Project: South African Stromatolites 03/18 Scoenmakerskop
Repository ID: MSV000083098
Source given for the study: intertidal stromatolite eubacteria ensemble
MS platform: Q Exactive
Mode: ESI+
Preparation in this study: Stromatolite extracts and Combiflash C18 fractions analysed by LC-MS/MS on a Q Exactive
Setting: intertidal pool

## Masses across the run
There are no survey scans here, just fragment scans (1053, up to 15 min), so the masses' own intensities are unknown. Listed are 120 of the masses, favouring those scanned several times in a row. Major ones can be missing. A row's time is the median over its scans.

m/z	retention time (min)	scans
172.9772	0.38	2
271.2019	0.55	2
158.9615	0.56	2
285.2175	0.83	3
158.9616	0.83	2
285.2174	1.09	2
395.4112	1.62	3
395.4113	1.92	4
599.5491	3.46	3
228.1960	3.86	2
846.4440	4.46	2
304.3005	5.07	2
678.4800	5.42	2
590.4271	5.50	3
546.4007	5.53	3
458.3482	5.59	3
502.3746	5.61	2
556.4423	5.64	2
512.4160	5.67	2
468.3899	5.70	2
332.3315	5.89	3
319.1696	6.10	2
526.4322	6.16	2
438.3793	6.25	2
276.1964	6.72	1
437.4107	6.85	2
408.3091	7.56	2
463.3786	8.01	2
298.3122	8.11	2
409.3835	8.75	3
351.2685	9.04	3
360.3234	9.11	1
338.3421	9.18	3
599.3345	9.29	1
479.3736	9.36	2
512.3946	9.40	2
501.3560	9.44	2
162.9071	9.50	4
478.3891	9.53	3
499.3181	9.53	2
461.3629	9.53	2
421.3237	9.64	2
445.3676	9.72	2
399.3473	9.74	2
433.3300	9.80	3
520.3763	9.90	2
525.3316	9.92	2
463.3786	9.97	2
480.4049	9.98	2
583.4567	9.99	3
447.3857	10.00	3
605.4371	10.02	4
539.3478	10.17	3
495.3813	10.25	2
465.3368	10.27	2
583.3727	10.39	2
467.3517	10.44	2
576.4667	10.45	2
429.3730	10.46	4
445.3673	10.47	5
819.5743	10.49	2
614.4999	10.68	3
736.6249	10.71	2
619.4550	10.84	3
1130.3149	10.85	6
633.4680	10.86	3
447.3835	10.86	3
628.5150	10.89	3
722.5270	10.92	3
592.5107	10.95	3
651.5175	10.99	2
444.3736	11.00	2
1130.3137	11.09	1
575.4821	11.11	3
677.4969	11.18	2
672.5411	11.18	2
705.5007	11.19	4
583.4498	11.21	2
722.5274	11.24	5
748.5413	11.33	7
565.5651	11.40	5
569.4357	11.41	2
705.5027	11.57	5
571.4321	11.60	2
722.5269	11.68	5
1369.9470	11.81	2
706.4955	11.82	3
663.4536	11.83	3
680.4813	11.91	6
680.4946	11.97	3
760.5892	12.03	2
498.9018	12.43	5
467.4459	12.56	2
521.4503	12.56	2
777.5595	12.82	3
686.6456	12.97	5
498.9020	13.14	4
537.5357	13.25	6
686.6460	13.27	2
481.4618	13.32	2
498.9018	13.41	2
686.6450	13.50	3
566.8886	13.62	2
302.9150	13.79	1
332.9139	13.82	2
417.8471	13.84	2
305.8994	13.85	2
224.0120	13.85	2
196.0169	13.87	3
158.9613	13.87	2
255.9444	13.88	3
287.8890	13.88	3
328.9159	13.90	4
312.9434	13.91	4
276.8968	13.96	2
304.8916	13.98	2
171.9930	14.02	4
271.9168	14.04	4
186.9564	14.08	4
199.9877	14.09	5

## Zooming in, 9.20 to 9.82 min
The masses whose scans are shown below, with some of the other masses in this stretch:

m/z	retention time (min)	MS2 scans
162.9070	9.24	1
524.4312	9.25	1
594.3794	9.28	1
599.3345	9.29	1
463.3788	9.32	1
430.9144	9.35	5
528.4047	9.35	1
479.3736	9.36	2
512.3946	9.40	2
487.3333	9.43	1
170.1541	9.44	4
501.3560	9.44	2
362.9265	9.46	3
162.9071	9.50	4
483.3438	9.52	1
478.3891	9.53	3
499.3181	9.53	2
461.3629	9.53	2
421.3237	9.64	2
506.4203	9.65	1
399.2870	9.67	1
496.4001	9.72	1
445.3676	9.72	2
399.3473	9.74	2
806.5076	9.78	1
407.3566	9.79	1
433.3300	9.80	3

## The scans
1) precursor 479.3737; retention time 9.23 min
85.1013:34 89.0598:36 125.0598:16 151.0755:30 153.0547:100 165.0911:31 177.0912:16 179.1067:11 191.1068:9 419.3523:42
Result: Likely formula C29H50O5 ([M+H]+, ion C29H51O5+).
Peak formulas, by exact mass: 419.3523 C27H47O3+ (loss of C2H4O2); 191.1068 C12H15O2+; 179.1067 C11H15O2+; 177.0912 C11H13O2+; 165.0911 C10H13O2+; 153.0547 C8H9O3+; 151.0755 C9H11O2+; 125.0598 C7H9O2+; 85.1013 C6H13+

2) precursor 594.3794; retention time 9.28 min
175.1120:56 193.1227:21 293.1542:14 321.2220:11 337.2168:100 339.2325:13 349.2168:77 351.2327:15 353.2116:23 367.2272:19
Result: Ion formula probably C36H52NO6+.
Peak formulas, by exact mass: 367.2272 C24H31O3+; 353.2116 C23H29O3+; 351.2327 C24H31O2+; 349.2168 C24H29O2+; 339.2325 C23H31O2+; 337.2168 C23H29O2+; 321.2220 C23H29O+; 293.1542 C20H21O2+; 193.1227 C12H17O2+; 175.1120 C12H15O+

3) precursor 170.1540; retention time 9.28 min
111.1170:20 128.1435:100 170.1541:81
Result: Likely formula C10H19NO ([M+H]+, ion C10H20NO+).
Peak formulas, by exact mass: 170.1541 C10H20NO+ precursor; 128.1435 C8H18N+ (loss of C2H2O); 111.1170 C8H15+ (loss of C2H5NO)

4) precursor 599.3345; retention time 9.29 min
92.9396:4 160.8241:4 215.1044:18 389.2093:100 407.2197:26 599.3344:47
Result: Tentatively CC(C)(C)c1cc2c(O)c(c1)COCc1cc(C(C)(C)C)cc(c1O)COCc1cc(C(C)(C)C)cc(c1O)COC2 (C36H48O6, [M+Na]+).
Peak formulas, by exact mass: 599.3344 C36H48NaO6+ precursor; 407.2197 C24H32NaO4+; 389.2093 C24H30NaO3+; 215.1044 C12H16NaO2+
Structure candidates for C36H48O6 [M+Na]+, most likely first: CC(C)(C)c1cc2c(O)c(c1)COCc1cc(C(C)(C)C)cc(c1O)COCc1cc(C(C)(C)C)cc(c1O)COC2: 69%; not listed: 31%

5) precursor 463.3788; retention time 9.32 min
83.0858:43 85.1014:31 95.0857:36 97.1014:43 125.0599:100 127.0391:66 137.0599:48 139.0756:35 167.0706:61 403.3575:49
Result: Likely formula C29H50O4 ([M+H]+, ion C29H51O4+).
Peak formulas, by exact mass: 403.3575 C27H47O2+ (loss of C2H4O2); 167.0706 C9H11O3+; 139.0756 C8H11O2+; 137.0599 C8H9O2+; 127.0391 C6H7O3+; 125.0599 C7H9O2+; 97.1014 C7H13+; 95.0857 C7H11+; 85.1014 C6H13+; 83.0858 C6H11+
Structure candidates for C29H50O4 [M+H]+, most likely first: Alpha-Tocospiro A, CC(=O)C1(O)C(C)=C(C)C(=O)C12CCC(C)(CCCC(C)CCCC(C)CCCC(C)C)O2: 6%; CC(=O)C12OC(C)(CCCC(C)CCCC(C)CCCC(C)C)CCC1(O)C(=O)C(C)=C2C: 5%; CC1=C(C)C(=O)C2(CCC(C)(O)CCCC(C)CCCC(C)CCCC(C)C)OC2(C)C1=O: 5%; not listed: 84%

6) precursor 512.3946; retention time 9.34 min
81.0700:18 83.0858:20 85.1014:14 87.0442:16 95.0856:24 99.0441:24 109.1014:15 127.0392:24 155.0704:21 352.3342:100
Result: Ion formula probably C29H54NO6+.
Peak formulas, by exact mass: 155.0704 C8H11O3+; 127.0392 C6H7O3+; 109.1014 C8H13+; 99.0441 C5H7O2+; 95.0856 C7H11+; 87.0442 C4H7O2+; 85.1014 C6H13+; 83.0858 C6H11+; 81.0700 C6H9+

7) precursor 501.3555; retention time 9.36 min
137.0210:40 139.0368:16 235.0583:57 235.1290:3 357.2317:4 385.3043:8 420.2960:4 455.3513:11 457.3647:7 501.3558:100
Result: Mass differences fit CO2 to 457.3647, CH2O2 to 455.3513. Formula: undetermined. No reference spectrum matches.

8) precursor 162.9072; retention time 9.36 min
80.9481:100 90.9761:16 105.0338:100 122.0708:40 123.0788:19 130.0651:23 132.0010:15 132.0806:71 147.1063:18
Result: Formula: undetermined. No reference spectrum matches.

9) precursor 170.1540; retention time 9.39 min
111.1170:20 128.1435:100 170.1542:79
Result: Likely formula C10H19NO ([M+H]+, ion C10H20NO+).
Peak formulas, by exact mass: 170.1542 C10H20NO+ precursor; 128.1435 C8H18N+ (loss of C2H2O); 111.1170 C8H15+ (loss of C2H5NO)

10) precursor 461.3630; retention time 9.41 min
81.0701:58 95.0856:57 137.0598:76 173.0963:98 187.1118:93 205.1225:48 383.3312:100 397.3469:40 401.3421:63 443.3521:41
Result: Ion formula C29H49O4+; adduct and structure open.
Peak formulas, by exact mass: 443.3521 C29H47O3+ (loss of H2O); 401.3421 C27H45O2+ (loss of C2H4O2); 397.3469 C28H45O+ (loss of CH2O2 + H2O); 383.3312 C27H43O+ (loss of C2H6O3); 205.1225 C13H17O2+; 187.1118 C13H15O+; 173.0963 C12H13O+; 137.0598 C8H9O2+; 95.0856 C7H11+; 81.0701 C6H9+

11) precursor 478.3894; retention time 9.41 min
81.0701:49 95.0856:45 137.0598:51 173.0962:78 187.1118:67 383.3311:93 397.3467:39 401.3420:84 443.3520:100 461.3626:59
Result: Ion formula C29H52NO4+; adduct and structure open.
Peak formulas, by exact mass: 461.3626 C29H49O4+ (loss of NH3); 443.3520 C29H47O3+ (loss of H2O + NH3); 401.3420 C27H45O2+ (loss of C2H7NO2); 397.3467 C28H45O+; 383.3311 C27H43O+; 187.1118 C13H15O+; 173.0962 C12H13O+; 137.0598 C8H9O2+; 95.0856 C7H11+; 81.0701 C6H9+

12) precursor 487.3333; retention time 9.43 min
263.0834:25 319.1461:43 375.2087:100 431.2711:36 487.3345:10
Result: Likely formula C30H47O3P ([M+H]+, ion C30H48O3P+).
Peak formulas, by exact mass: 487.3345 C30H48O3P+ precursor; 431.2711 C26H40O3P+ (loss of C4H8); 375.2087 C22H32O3P+; 319.1461 C18H24O3P+; 263.0834 C14H16O3P+
Structure candidates for C30H47O3P [M+H]+, most likely first: CCP(=O)(Oc1ccc(C(C)(C)C)cc1C(C)(C)C)Oc1ccc(C(C)(C)C)cc1C(C)(C)C (in silico): 8%; bis(2,4-ditert-butyl-6-methylphenyl) hydrogen phosphite, Cc1cc(C(C)(C)C)cc(C(C)(C)C)c1OP(O)Oc1c(C)cc(C(C)(C)C)cc1C(C)(C)C: 6%; bis(2,4-ditert-butylphenyl) ethyl phosphite, CCOP(Oc1ccc(C(C)(C)C)cc1C(C)(C)C)Oc1ccc(C(C)(C)C)cc1C(C)(C)C: 4%; bis(2,6-ditert-butyl-4-methylphenyl) hydrogen phosphite, Cc1cc(C(C)(C)C)c(OP(O)Oc2c(C(C)(C)C)cc(C)cc2C(C)(C)C)c(C(C)(C)C)c1: 4%; not listed: 78%

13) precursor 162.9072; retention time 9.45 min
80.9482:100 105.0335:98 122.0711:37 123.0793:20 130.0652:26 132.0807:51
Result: Formula: undetermined. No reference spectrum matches.

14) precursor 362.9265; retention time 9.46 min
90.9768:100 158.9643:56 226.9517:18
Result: Likely salt cluster ion.

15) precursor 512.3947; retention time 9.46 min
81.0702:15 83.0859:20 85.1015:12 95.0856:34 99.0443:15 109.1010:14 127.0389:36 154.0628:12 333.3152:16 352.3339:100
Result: Ion formula probably C29H54NO6+.
Peak formulas, by exact mass: 333.3152 C23H41O+; 154.0628 C8H10O3+•; 127.0389 C6H7O3+; 109.1010 C8H13+; 99.0443 C5H7O2+; 95.0856 C7H11+; 85.1015 C6H13+; 83.0859 C6H11+; 81.0702 C6H9+

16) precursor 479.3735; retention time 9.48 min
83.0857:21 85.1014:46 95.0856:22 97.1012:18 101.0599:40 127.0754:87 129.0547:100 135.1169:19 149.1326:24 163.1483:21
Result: Ion formula probably C29H51O5+.
Peak formulas, by exact mass: 163.1483 C12H19+; 149.1326 C11H17+; 135.1169 C10H15+; 129.0547 C6H9O3+; 127.0754 C7H11O2+; 101.0599 C5H9O2+; 97.1012 C7H13+; 95.0856 C7H11+; 85.1014 C6H13+; 83.0857 C6H11+

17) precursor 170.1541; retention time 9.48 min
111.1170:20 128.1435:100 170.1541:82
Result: Likely formula C10H19NO ([M+H]+, ion C10H20NO+).
Peak formulas, by exact mass: 170.1541 C10H20NO+ precursor; 128.1435 C8H18N+ (loss of C2H2O); 111.1170 C8H15+ (loss of C2H5NO)

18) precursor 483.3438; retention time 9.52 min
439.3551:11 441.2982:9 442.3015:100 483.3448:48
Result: Ion formula C29H48NaO4+; adduct and structure open. Another ion of the same compound would help confirm this.

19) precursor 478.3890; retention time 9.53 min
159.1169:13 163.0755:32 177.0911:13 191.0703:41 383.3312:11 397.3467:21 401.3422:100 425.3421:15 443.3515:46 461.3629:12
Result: Likely formula C29H48O4 ([M+NH4]+, ion C29H52NO4+).
Peak formulas, by exact mass: 461.3629 C29H49O4+ (loss of NH3); 443.3515 C29H47O3+ (loss of H2O + NH3); 425.3421 C29H45O2+ (loss of 2 H2O + NH3); 401.3422 C27H45O2+ (loss of C2H7NO2); 397.3467 C28H45O+; 383.3312 C27H43O+; 191.0703 C11H11O3+; 177.0911 C11H13O2+; 163.0755 C10H11O2+; 159.1169 C12H15+

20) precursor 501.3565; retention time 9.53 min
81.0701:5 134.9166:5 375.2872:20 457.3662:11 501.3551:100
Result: Ion formula probably C29H50NaO5+. Another ion of the same compound would help confirm this.
Peak formulas, by exact mass: 501.3551 C29H50NaO5+ precursor; 457.3662 C28H50NaO3+ (loss of CO2); 375.2872 C22H40NaO3+; 81.0701 C6H9+

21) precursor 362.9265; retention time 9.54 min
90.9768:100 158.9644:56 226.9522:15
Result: Likely salt cluster ion.

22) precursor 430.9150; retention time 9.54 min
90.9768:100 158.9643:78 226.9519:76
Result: Likely salt cluster ion.

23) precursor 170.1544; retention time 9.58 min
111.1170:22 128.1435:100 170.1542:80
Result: Likely formula C10H19NO ([M+H]+, ion C10H20NO+).
Peak formulas, by exact mass: 170.1542 C10H20NO+ precursor; 128.1435 C8H18N+ (loss of C2H2O); 111.1170 C8H15+ (loss of C2H5NO)

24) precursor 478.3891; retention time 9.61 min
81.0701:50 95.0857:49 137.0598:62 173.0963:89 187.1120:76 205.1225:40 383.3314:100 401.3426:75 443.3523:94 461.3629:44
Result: Ion formula C29H52NO4+; adduct and structure open.
Peak formulas, by exact mass: 461.3629 C29H49O4+ (loss of NH3); 443.3523 C29H47O3+ (loss of H2O + NH3); 401.3426 C27H45O2+ (loss of C2H7NO2); 383.3314 C27H43O+; 205.1225 C13H17O2+; 187.1120 C13H15O+; 173.0963 C12H13O+; 137.0598 C8H9O2+; 95.0857 C7H11+; 81.0701 C6H9+

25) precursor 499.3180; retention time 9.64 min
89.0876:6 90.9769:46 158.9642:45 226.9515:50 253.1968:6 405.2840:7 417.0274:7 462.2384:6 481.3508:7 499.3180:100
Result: Comes out with scan 19, and together they fit one molecule, C29H48O4, as [M+NH4]+ there and [M+K]+ here. That would make the ion C29H48KO4+.

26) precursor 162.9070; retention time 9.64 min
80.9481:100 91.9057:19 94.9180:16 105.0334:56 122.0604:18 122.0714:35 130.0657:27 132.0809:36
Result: Formula: undetermined. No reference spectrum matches.

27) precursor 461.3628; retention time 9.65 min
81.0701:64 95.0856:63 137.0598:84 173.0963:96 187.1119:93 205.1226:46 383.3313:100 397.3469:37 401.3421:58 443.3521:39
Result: Elutes with scan 19, and the two masses fit one molecule, C29H48O4, as [M+NH4]+ there and [M+H]+ here. So this ion is probably C29H49O4+.
Peak formulas, by exact mass: 443.3521 C29H47O3+ (loss of H2O); 401.3421 C27H45O2+ (loss of C2H4O2); 397.3469 C28H45O+ (loss of CH2O2 + H2O); 383.3313 C27H43O+ (loss of C2H6O3); 205.1226 C13H17O2+; 187.1119 C13H15O+; 173.0963 C12H13O+; 137.0598 C8H9O2+; 95.0856 C7H11+; 81.0701 C6H9+

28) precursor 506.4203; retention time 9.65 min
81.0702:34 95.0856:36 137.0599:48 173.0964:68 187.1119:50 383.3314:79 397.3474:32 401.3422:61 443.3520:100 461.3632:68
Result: Ion formula C31H56NO4+; adduct and structure open.
Peak formulas, by exact mass: 461.3632 C29H49O4+ (loss of C2H7N); 443.3520 C29H47O3+; 401.3422 C27H45O2+; 397.3474 C28H45O+; 187.1119 C13H15O+; 173.0964 C12H13O+; 137.0599 C8H9O2+; 95.0856 C7H11+; 81.0702 C6H9+

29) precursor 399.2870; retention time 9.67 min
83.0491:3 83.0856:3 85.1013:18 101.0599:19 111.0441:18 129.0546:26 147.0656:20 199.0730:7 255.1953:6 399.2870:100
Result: By mass alone: 101.0599 C5H9O2+, 85.1013 C6H13+, 83.0856 C6H11+. Candidate ion formulas, none certain: C21H39N2O5+ 0.20. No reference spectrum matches.

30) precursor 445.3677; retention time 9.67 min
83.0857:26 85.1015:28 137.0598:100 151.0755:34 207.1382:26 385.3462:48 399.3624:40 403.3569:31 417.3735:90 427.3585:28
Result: Ion formula C29H49O3+; adduct and structure open. Class: Prenol lipids.
Peak formulas, by exact mass: 427.3585 C29H47O2+ (loss of H2O); 417.3735 C28H49O2+ (loss of CO); 403.3569 C27H47O2+ (loss of C2H2O); 399.3624 C28H47O+ (loss of CH2O2); 385.3462 C27H45O+ (loss of C2H4O2); 207.1382 C13H19O2+; 151.0755 C9H11O2+; 137.0598 C8H9O2+; 85.1015 C6H13+; 83.0857 C6H11+

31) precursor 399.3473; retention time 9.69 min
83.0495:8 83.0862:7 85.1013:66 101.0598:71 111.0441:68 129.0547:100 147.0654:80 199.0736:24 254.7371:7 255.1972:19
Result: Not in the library, but it fragments like Di(2-ethylhexyl) adipate (CCCCC(CC)COC(=O)CCCCC(=O)OCC(CC)CCCC) offset by +28.0313 = +C2H4. 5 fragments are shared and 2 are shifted. So [M+H]+ of C24H46O4. The link is tentative.
Peak formulas, by exact mass: 147.0654 C6H11O4+; 129.0547 C6H9O3+; 111.0441 C6H7O2+; 101.0598 C5H9O2+; 85.1013 C6H13+; 83.0862 C6H11+; 83.0495 C5H7O+

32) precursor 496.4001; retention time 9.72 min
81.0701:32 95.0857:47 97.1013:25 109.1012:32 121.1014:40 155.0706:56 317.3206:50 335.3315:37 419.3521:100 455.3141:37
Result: Likely formula C29H50O5 ([M+NH4]+, ion C29H54NO5+).
Peak formulas, by exact mass: 419.3521 C27H47O3+ (loss of C2H7NO2); 335.3315 C23H43O+; 317.3206 C23H41+; 155.0706 C8H11O3+; 121.1014 C9H13+; 109.1012 C8H13+; 97.1013 C7H13+; 95.0857 C7H11+; 81.0701 C6H9+

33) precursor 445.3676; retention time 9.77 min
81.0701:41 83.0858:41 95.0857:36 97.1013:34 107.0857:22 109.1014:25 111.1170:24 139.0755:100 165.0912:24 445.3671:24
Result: Ion formula C29H49O3+; adduct and structure open.
Peak formulas, by exact mass: 445.3671 C29H49O3+ precursor; 165.0912 C10H13O2+; 139.0755 C8H11O2+; 111.1170 C8H15+; 109.1014 C8H13+; 107.0857 C8H11+; 97.1013 C7H13+; 95.0857 C7H11+; 83.0858 C6H11+; 81.0701 C6H9+

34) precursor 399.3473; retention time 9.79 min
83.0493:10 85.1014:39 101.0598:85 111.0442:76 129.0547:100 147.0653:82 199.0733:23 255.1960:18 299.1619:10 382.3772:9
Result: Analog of Di(2-ethylhexyl) adipate (CCCCC(CC)COC(=O)CCCCC(=O)OCC(CC)CCCC); mass difference +28.0313, +C2H4. (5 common, 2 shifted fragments) Ion C24H47O4+, neutral C24H46O4. The link is tentative.
Peak formulas, by exact mass: 147.0653 C6H11O4+; 129.0547 C6H9O3+; 111.0442 C6H7O2+; 101.0598 C5H9O2+; 85.1014 C6H13+; 83.0493 C5H7O+

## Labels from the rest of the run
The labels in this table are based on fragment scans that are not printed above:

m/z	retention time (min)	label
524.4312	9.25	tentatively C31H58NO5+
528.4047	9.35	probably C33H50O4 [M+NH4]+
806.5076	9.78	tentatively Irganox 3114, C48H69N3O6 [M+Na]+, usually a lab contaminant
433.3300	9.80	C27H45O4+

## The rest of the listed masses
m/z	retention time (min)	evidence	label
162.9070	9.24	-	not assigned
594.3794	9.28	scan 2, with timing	probably [M+NH4]+ of the molecule that gives 599.3345 (C36H48O6)
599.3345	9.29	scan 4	tentatively CC(C)(C)c1cc2c(O)c(c1)COCc1cc(C(C)(C)C)cc(c1O)COCc1cc(C(C)(C)C)cc(c1O)COC2, C36H48O6 [M+Na]+
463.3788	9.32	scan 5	probably C29H50O4 [M+H]+
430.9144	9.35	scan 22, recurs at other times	probably a salt cluster ion (perhaps background, or a peak's tail)
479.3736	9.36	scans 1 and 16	probably C29H50O5 [M+H]+
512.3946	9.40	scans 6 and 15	tentatively C29H54NO6+
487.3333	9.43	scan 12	probably C30H47O3P [M+H]+
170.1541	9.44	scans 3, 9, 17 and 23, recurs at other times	probably C10H19NO [M+H]+ (perhaps background, or a peak's tail)
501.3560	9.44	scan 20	tentatively C29H50NaO5+
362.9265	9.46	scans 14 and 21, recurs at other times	probably a salt cluster ion (perhaps background, or a peak's tail)
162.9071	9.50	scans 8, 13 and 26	not assigned
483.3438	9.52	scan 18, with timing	probably [M+Na]+ of the molecule that gives 478.3891 (C29H48O4)
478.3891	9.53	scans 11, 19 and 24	probably C29H48O4 [M+NH4]+
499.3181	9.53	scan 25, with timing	probably [M+K]+ of the molecule that gives 478.3891 (C29H48O4)
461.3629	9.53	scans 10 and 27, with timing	probably [M+H]+ of the molecule that gives 478.3891 (C29H48O4)
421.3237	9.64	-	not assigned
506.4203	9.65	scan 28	C31H56NO4+
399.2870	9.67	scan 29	not assigned
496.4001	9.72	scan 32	probably C29H50O5 [M+NH4]+
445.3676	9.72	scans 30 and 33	C29H49O3+
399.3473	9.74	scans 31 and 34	probably C24H46O4 [M+H]+
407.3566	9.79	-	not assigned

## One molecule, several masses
- At 9.29 min, 2 masses probably come from one molecule, tentatively CC(C)(C)c1cc2c(O)c(c1)COCc1cc(C(C)(C)C)cc(c1O)COCc1cc(C(C)(C)C)cc(c1O)COC2 (C36H48O6): 599.3345 [M+Na]+ and 594.3794 [M+NH4]+.
- At 9.53 min, 4 masses probably come from one molecule, C29H48O4: 478.3891 [M+NH4]+, 461.3629 [M+H]+, 483.3438 [M+Na]+ and 499.3181 [M+K]+.